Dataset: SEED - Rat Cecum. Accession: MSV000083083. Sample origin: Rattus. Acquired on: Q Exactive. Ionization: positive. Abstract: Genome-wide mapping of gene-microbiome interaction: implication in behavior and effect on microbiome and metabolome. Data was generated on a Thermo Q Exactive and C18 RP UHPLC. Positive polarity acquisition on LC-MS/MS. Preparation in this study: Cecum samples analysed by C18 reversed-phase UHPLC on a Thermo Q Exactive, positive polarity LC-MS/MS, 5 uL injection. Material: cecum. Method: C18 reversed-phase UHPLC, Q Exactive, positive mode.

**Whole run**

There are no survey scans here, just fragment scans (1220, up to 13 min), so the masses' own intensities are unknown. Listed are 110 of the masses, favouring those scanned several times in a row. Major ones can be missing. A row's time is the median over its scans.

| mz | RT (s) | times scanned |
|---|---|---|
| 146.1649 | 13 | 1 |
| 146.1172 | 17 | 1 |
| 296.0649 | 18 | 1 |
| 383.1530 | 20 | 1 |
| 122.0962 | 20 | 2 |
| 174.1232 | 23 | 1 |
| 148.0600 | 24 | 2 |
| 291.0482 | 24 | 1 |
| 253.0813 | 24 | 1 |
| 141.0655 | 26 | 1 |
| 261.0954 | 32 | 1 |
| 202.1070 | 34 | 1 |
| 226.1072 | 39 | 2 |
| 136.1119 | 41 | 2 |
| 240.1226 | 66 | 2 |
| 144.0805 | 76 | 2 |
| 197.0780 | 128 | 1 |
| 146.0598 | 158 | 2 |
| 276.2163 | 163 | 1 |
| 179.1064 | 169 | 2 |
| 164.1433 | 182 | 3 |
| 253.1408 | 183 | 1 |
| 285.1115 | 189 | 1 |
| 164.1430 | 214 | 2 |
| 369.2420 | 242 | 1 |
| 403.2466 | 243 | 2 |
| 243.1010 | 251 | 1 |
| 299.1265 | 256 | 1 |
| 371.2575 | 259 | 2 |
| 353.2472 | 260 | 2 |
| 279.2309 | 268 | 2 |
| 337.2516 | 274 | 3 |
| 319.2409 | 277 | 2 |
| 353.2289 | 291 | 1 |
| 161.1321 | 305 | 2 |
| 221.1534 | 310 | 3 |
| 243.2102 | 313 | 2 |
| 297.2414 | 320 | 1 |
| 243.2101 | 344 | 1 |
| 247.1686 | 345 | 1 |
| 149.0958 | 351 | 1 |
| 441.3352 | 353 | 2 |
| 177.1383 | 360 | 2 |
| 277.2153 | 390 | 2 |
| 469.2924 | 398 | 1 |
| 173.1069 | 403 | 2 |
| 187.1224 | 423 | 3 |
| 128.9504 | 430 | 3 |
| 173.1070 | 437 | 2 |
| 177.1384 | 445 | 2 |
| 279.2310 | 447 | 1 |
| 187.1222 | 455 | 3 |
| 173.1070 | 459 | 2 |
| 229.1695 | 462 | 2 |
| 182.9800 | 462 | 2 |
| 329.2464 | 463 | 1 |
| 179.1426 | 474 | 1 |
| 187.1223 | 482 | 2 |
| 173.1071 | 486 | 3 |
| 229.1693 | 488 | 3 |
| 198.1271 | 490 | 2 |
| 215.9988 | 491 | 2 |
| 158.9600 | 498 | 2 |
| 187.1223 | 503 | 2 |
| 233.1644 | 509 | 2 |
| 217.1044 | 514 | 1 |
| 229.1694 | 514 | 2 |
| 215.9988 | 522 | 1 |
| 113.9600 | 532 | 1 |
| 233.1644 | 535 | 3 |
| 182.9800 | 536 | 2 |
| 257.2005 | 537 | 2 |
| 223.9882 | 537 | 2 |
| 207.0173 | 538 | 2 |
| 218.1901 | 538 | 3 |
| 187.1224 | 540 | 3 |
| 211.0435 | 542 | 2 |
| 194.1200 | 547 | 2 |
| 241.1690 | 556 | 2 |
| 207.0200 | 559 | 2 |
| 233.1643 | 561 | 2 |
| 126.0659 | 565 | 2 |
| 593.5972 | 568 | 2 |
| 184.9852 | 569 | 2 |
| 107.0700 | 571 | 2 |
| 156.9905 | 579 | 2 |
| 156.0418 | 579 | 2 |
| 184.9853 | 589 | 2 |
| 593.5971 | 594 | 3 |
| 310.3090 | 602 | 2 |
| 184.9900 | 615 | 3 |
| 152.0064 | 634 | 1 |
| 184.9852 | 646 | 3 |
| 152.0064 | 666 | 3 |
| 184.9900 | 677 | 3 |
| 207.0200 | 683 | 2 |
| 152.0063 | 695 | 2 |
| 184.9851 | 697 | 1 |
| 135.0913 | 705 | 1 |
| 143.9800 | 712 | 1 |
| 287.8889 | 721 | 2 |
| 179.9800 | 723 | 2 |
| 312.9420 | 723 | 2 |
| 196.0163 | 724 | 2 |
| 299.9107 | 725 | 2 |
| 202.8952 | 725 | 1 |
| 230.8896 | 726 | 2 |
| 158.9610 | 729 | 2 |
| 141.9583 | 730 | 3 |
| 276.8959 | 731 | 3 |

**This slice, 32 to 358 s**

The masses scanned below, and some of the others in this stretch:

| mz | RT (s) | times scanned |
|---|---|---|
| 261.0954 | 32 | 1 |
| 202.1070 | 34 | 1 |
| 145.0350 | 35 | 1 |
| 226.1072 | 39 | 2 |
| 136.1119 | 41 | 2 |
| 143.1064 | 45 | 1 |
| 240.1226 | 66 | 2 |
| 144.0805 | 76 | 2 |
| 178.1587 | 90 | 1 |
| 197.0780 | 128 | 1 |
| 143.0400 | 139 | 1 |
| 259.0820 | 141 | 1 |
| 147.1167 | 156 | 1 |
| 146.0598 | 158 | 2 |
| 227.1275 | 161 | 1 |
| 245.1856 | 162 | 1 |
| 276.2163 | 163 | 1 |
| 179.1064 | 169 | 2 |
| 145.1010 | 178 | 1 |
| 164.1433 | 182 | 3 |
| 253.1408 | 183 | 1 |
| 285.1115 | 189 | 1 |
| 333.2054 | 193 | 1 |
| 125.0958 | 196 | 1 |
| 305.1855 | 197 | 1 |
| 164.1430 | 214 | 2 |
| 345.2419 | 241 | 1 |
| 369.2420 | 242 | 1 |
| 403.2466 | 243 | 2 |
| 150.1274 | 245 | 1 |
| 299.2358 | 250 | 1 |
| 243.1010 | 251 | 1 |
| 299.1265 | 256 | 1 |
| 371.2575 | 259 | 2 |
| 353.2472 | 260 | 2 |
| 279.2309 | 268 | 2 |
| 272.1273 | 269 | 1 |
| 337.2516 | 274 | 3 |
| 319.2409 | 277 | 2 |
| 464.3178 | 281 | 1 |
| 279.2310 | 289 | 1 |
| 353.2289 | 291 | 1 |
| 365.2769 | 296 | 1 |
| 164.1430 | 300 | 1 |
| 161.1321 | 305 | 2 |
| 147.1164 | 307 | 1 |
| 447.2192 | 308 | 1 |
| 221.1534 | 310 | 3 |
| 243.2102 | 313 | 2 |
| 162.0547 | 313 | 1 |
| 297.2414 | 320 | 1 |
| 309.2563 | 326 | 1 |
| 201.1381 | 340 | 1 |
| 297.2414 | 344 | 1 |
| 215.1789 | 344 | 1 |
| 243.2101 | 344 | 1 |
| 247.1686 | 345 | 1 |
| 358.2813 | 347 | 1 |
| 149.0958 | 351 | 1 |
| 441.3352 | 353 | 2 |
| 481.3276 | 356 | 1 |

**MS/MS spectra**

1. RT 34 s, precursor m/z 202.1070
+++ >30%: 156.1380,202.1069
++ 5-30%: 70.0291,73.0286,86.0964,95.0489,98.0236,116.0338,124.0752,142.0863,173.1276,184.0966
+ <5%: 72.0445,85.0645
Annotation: [M+H-H2O]+ of C9H17NO5, probably pantothenic acid, CC(C)(CO)C(O)C(=O)NCCC(=O)O. Likely class: Organooxygen compounds.
Possible structures for C9H17NO5 [M+H-H2O]+ (probability): pantothenic acid, CC(C)(CO)C(O)C(=O)NCCC(=O)O: 0.88; not listed: 0.12
Peaks: m/z 70.0291 C3H4NO+; m/z 72.0445 C3H6NO+; m/z 73.0286 C3H5O2+; m/z 85.0645 C5H9O+; m/z 86.0964 C5H12N+; m/z 95.0489 C6H7O+; m/z 98.0236 C4H4NO2+; m/z 116.0338 C4H6NO3+ (C5H10O lost); m/z 124.0752 C7H10NO+ (C2H6O3 lost); m/z 142.0863 C7H12NO2+ (C2H4O2 lost); m/z 184.0966 C9H14NO3+ (H2O lost); m/z 202.1069 C9H16NO4+ (precursor)

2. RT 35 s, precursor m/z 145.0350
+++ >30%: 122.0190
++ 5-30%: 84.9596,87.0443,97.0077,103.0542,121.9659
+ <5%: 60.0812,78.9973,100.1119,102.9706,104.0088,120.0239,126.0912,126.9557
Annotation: No confident match or formula.

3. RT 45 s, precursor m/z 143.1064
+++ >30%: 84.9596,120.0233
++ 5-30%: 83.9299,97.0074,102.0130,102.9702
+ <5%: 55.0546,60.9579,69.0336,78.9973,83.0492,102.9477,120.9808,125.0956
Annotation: Composition C8H15O2+; not identified further. A better scan would help confirm this. Much of the strong signal is not assigned to this ion.

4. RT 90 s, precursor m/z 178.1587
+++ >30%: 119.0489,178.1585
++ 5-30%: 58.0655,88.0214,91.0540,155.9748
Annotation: Ion formula probably C12H20N+.

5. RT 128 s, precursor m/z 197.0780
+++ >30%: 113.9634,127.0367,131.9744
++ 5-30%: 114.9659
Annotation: Ion formula probably C8H14NaO4+. A better scan would help confirm this. Much of the strong signal is not assigned to this ion.

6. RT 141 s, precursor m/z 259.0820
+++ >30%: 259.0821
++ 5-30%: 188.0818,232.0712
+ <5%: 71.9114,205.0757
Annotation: Likely formula C12H10N4O3 ([M+H]+, ion C12H11N4O3+).
Possible structures for C12H10N4O3 [M+H]+ (probability): Cc1cc2[nH]c3nc(=O)[nH]c(=O)c-3nc2c(O)c1C (in silico): 0.09; Cn1c2nc3ccccc3[n+](=O)c-2c([O-])n(C)c1=O: 0.08; 8-methoxy-7-methyl-1H-benzo[g]pteridine-2,4-dione, COc1cc2nc3[nH]c(=O)[nH]c(=O)c3nc2cc1C: 0.05; 9-hydroxy-7,8-dimethyl-1H-benzo[g]pteridine-2,4-dione, Cc1cc2nc3c(=O)[nH]c(=O)nc-3[nH]c2c(O)c1C (in silico): 0.04; not listed: 0.74
Peaks: m/z 188.0818 C10H10N3O+ (C2HNO2 lost); m/z 232.0712 C11H10N3O3+ (HCN lost); m/z 259.0821 C12H11N4O3+ (precursor)

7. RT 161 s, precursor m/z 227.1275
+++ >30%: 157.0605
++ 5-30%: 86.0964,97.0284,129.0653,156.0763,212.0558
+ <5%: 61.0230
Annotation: Ion formula probably C12H19O4+. Another ion of the same compound would help confirm this. Much of the strong signal is not assigned to this ion.

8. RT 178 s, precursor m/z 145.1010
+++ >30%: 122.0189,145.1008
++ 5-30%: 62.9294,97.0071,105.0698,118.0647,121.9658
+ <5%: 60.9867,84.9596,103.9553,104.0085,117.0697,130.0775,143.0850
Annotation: Ion formula probably C11H13+. Possibly formed in the source. Much of the strong signal is not assigned to this ion.

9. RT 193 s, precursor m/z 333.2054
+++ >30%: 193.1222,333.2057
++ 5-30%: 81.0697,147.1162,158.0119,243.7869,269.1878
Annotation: Tentatively Marrubiin, CC1CC2OC(=O)C3(C)CCCC(C)(C23)C1(O)CCc1ccoc1 or a related isomer (C20H28O4, [M+H]+).
Possible structures for C20H28O4 [M+H]+ (probability): Marrubiin, CC1CC2OC(=O)C3(C)CCCC(C)(C23)C1(O)CCc1ccoc1: 0.47; CC1CCC2C3(C)CCCC2(OC3=O)C1(C)CCC1=CC(=O)OC1: 0.23; CC(=CC1CC(C)=CC(=O)O1)CCCC(C)C1=CC(=O)C(C)(C)O1: 0.04; not listed: 0.26
Peaks: m/z 81.0697 C6H9+; m/z 147.1162 C11H15+; m/z 193.1222 C12H17O2+; m/z 333.2057 C20H29O4+ (precursor)

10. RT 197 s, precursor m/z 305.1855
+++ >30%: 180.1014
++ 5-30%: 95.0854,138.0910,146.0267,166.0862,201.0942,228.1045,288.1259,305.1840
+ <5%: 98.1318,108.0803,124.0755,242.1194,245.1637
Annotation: Composition C17H25N2O3+; not identified further. A better scan would help confirm this.
Peaks: m/z 95.0854 C7H11+; m/z 138.0910 C8H12NO+; m/z 166.0862 C9H12NO2+; m/z 180.1014 C10H14NO2+; m/z 245.1637 C15H21N2O+ (C2H4O2 lost); m/z 305.1840 C17H25N2O3+ (precursor)

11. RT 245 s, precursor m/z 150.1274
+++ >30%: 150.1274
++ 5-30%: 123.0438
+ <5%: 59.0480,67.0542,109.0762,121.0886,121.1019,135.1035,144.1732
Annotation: Ion formula probably C10H16N+.

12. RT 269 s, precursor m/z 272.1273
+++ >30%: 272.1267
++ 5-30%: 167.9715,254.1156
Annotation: Composition C16H18NO3+; not identified further. A better scan would help confirm this.

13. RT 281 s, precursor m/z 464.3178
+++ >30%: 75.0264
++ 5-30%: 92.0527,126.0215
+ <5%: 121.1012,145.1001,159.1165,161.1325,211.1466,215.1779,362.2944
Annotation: Likely formula C27H45NO3S ([M+H]+, ion C27H46NO3S+).
Possible structures for C27H45NO3S [M+H]+ (probability): CSCCNC(=O)CCC(C)C1CCC2C3C(=O)CC4CC(O)CCC4(C)C3CCC12C (in silico): 0.17; not listed: 0.83
Peaks: m/z 75.0264 C3H7S+; m/z 92.0527 C3H10NS+; m/z 126.0215 C2H8NO3S+

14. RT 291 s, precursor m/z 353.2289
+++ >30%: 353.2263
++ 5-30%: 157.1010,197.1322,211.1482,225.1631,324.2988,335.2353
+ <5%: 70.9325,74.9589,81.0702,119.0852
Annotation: Small ions: 157.1010 C12H13+, 119.0852 C9H11+, 81.0702 C6H9+.

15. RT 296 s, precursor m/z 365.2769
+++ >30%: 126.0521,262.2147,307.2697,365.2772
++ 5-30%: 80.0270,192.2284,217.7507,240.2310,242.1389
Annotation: Composition C19H38N2NaO3+; not identified further.

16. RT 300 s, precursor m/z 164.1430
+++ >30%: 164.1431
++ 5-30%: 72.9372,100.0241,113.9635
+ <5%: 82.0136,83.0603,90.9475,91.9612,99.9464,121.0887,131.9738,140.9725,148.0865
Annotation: Composition C11H18N+; not identified further. A better scan would help confirm this.

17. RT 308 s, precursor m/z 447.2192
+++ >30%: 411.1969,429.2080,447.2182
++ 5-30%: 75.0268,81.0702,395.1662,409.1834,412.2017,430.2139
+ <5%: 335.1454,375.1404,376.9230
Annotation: Losses from the precursor: H2O to 429.2080. Tentative formulas, best first: C19H36NaO10+, score 0.62; C25H35O5S+, score 0.32. The first would be C19H36O10 as [M+Na]+. If C19H36NaO10+: fragment formulas: 429.2080 C19H34NaO9+, 81.0702 C6H9+.

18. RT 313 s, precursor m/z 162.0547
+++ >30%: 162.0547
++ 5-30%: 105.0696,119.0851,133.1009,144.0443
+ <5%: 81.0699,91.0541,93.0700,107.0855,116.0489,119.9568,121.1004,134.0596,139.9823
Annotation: Likely formula C9H7NO2 ([M+H]+, ion C9H8NO2+).

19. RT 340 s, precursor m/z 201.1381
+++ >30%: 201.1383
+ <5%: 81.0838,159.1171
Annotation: Likely formula C13H16N2 ([M+H]+, ion C13H17N2+). A better scan would help confirm this.
Possible structures for C13H16N2 [M+H]+ (probability): tetrahydrozoline, c1ccc2c(c1)CCCC2C1=NCCN1: 0.09; Pethidine intermediate A, CN1CCC(C#N)(c2ccccc2)CC1: 0.03; not listed: 0.88
Peaks: m/z 159.1171 C12H15+ (CH2N2 lost); m/z 201.1383 C13H17N2+ (precursor)

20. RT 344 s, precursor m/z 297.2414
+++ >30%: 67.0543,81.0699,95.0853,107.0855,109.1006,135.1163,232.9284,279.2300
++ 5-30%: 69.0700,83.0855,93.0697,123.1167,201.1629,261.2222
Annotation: A weak lead: FA 18:1;O2, C18H34O4, [M+H-H2O]+.
Peaks: m/z 67.0543 C5H7+; m/z 69.0700 C5H9+; m/z 81.0699 C6H9+; m/z 83.0855 C6H11+; m/z 93.0697 C7H9+; m/z 95.0853 C7H11+; m/z 107.0855 C8H11+; m/z 109.1006 C8H13+; m/z 123.1167 C9H15+; m/z 135.1163 C10H15+; m/z 201.1629 C15H21+

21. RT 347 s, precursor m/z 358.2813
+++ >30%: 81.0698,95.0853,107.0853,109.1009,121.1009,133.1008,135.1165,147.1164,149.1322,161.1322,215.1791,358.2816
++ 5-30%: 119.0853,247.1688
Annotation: Small ions: 161.1322 C12H17+, 149.1322 C11H17+, 147.1164 C11H15+, 135.1165 C10H15+, 133.1008 C10H13+, 121.1009 C9H13+, 119.0853 C9H11+, 109.1009 C8H13+, 107.0853 C8H11+, 95.0853 C7H11+, 81.0698 C6H9+.

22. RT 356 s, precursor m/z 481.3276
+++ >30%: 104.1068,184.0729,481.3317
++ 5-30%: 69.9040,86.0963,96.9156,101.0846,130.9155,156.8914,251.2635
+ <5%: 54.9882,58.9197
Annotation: Small ions: 104.1068 C5H14NO+, 86.0963 C5H12N+.

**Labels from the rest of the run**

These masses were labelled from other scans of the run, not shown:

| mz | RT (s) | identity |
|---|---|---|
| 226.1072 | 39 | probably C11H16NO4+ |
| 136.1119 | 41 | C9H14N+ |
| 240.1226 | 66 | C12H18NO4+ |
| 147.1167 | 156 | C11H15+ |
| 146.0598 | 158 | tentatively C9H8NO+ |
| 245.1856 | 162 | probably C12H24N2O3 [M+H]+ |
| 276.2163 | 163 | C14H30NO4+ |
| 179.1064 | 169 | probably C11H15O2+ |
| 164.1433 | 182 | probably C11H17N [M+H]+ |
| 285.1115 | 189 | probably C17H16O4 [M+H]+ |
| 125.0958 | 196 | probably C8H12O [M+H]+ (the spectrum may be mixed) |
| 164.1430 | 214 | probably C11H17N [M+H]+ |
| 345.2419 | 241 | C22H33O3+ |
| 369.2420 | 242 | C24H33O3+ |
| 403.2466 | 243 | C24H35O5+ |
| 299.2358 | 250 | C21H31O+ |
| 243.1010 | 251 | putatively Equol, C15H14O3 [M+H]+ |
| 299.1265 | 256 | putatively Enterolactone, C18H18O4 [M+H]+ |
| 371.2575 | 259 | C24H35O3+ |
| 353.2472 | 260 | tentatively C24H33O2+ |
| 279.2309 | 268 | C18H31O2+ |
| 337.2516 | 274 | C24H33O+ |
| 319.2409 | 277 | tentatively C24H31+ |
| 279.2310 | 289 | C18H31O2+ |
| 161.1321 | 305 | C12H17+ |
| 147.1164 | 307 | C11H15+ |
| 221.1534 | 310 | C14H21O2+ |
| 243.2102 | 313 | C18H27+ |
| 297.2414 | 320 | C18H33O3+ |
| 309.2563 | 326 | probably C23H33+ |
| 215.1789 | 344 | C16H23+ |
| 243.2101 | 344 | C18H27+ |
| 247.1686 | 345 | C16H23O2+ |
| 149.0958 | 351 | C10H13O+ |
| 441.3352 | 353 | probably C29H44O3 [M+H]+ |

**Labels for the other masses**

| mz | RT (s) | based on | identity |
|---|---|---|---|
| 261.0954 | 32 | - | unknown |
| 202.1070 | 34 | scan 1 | likely pantothenic acid, C9H17NO5 [M+H-H2O]+ |
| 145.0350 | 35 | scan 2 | unknown |
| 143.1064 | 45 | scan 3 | probably C8H15O2+ (the spectrum may be mixed) |
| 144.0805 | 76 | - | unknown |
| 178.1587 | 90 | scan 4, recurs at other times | tentatively C12H20N+ (perhaps background, or a peak's tail) |
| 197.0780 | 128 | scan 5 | tentatively C8H14NaO4+ (the spectrum may be mixed) |
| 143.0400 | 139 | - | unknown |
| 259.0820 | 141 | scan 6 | probably C12H10N4O3 [M+H]+ |
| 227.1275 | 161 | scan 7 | tentatively C12H19O4+ (the spectrum may be mixed) |
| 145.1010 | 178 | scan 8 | tentatively C11H13+ (the spectrum may be mixed) |
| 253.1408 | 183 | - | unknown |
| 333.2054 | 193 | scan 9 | tentatively Marrubiin or an isomer, C20H28O4 [M+H]+ |
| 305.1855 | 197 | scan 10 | probably C17H25N2O3+ |
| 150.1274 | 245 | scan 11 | tentatively C10H16N+ |
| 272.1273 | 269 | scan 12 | probably C16H18NO3+ |
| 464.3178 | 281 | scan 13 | probably C27H45NO3S [M+H]+ |
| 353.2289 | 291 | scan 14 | unknown |
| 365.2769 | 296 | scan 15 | probably C19H38N2NaO3+ |
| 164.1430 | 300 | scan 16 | probably C11H18N+ |
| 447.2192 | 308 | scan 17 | unknown |
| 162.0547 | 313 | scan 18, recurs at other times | probably C9H7NO2 [M+H]+ (perhaps background, or a peak's tail) |
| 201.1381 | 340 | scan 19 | probably C13H16N2 [M+H]+ |
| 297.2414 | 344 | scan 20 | tentatively FA 18:1;O2, C18H34O4 [M+H-H2O]+ |
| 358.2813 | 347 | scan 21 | unknown |
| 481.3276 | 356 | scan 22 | unknown |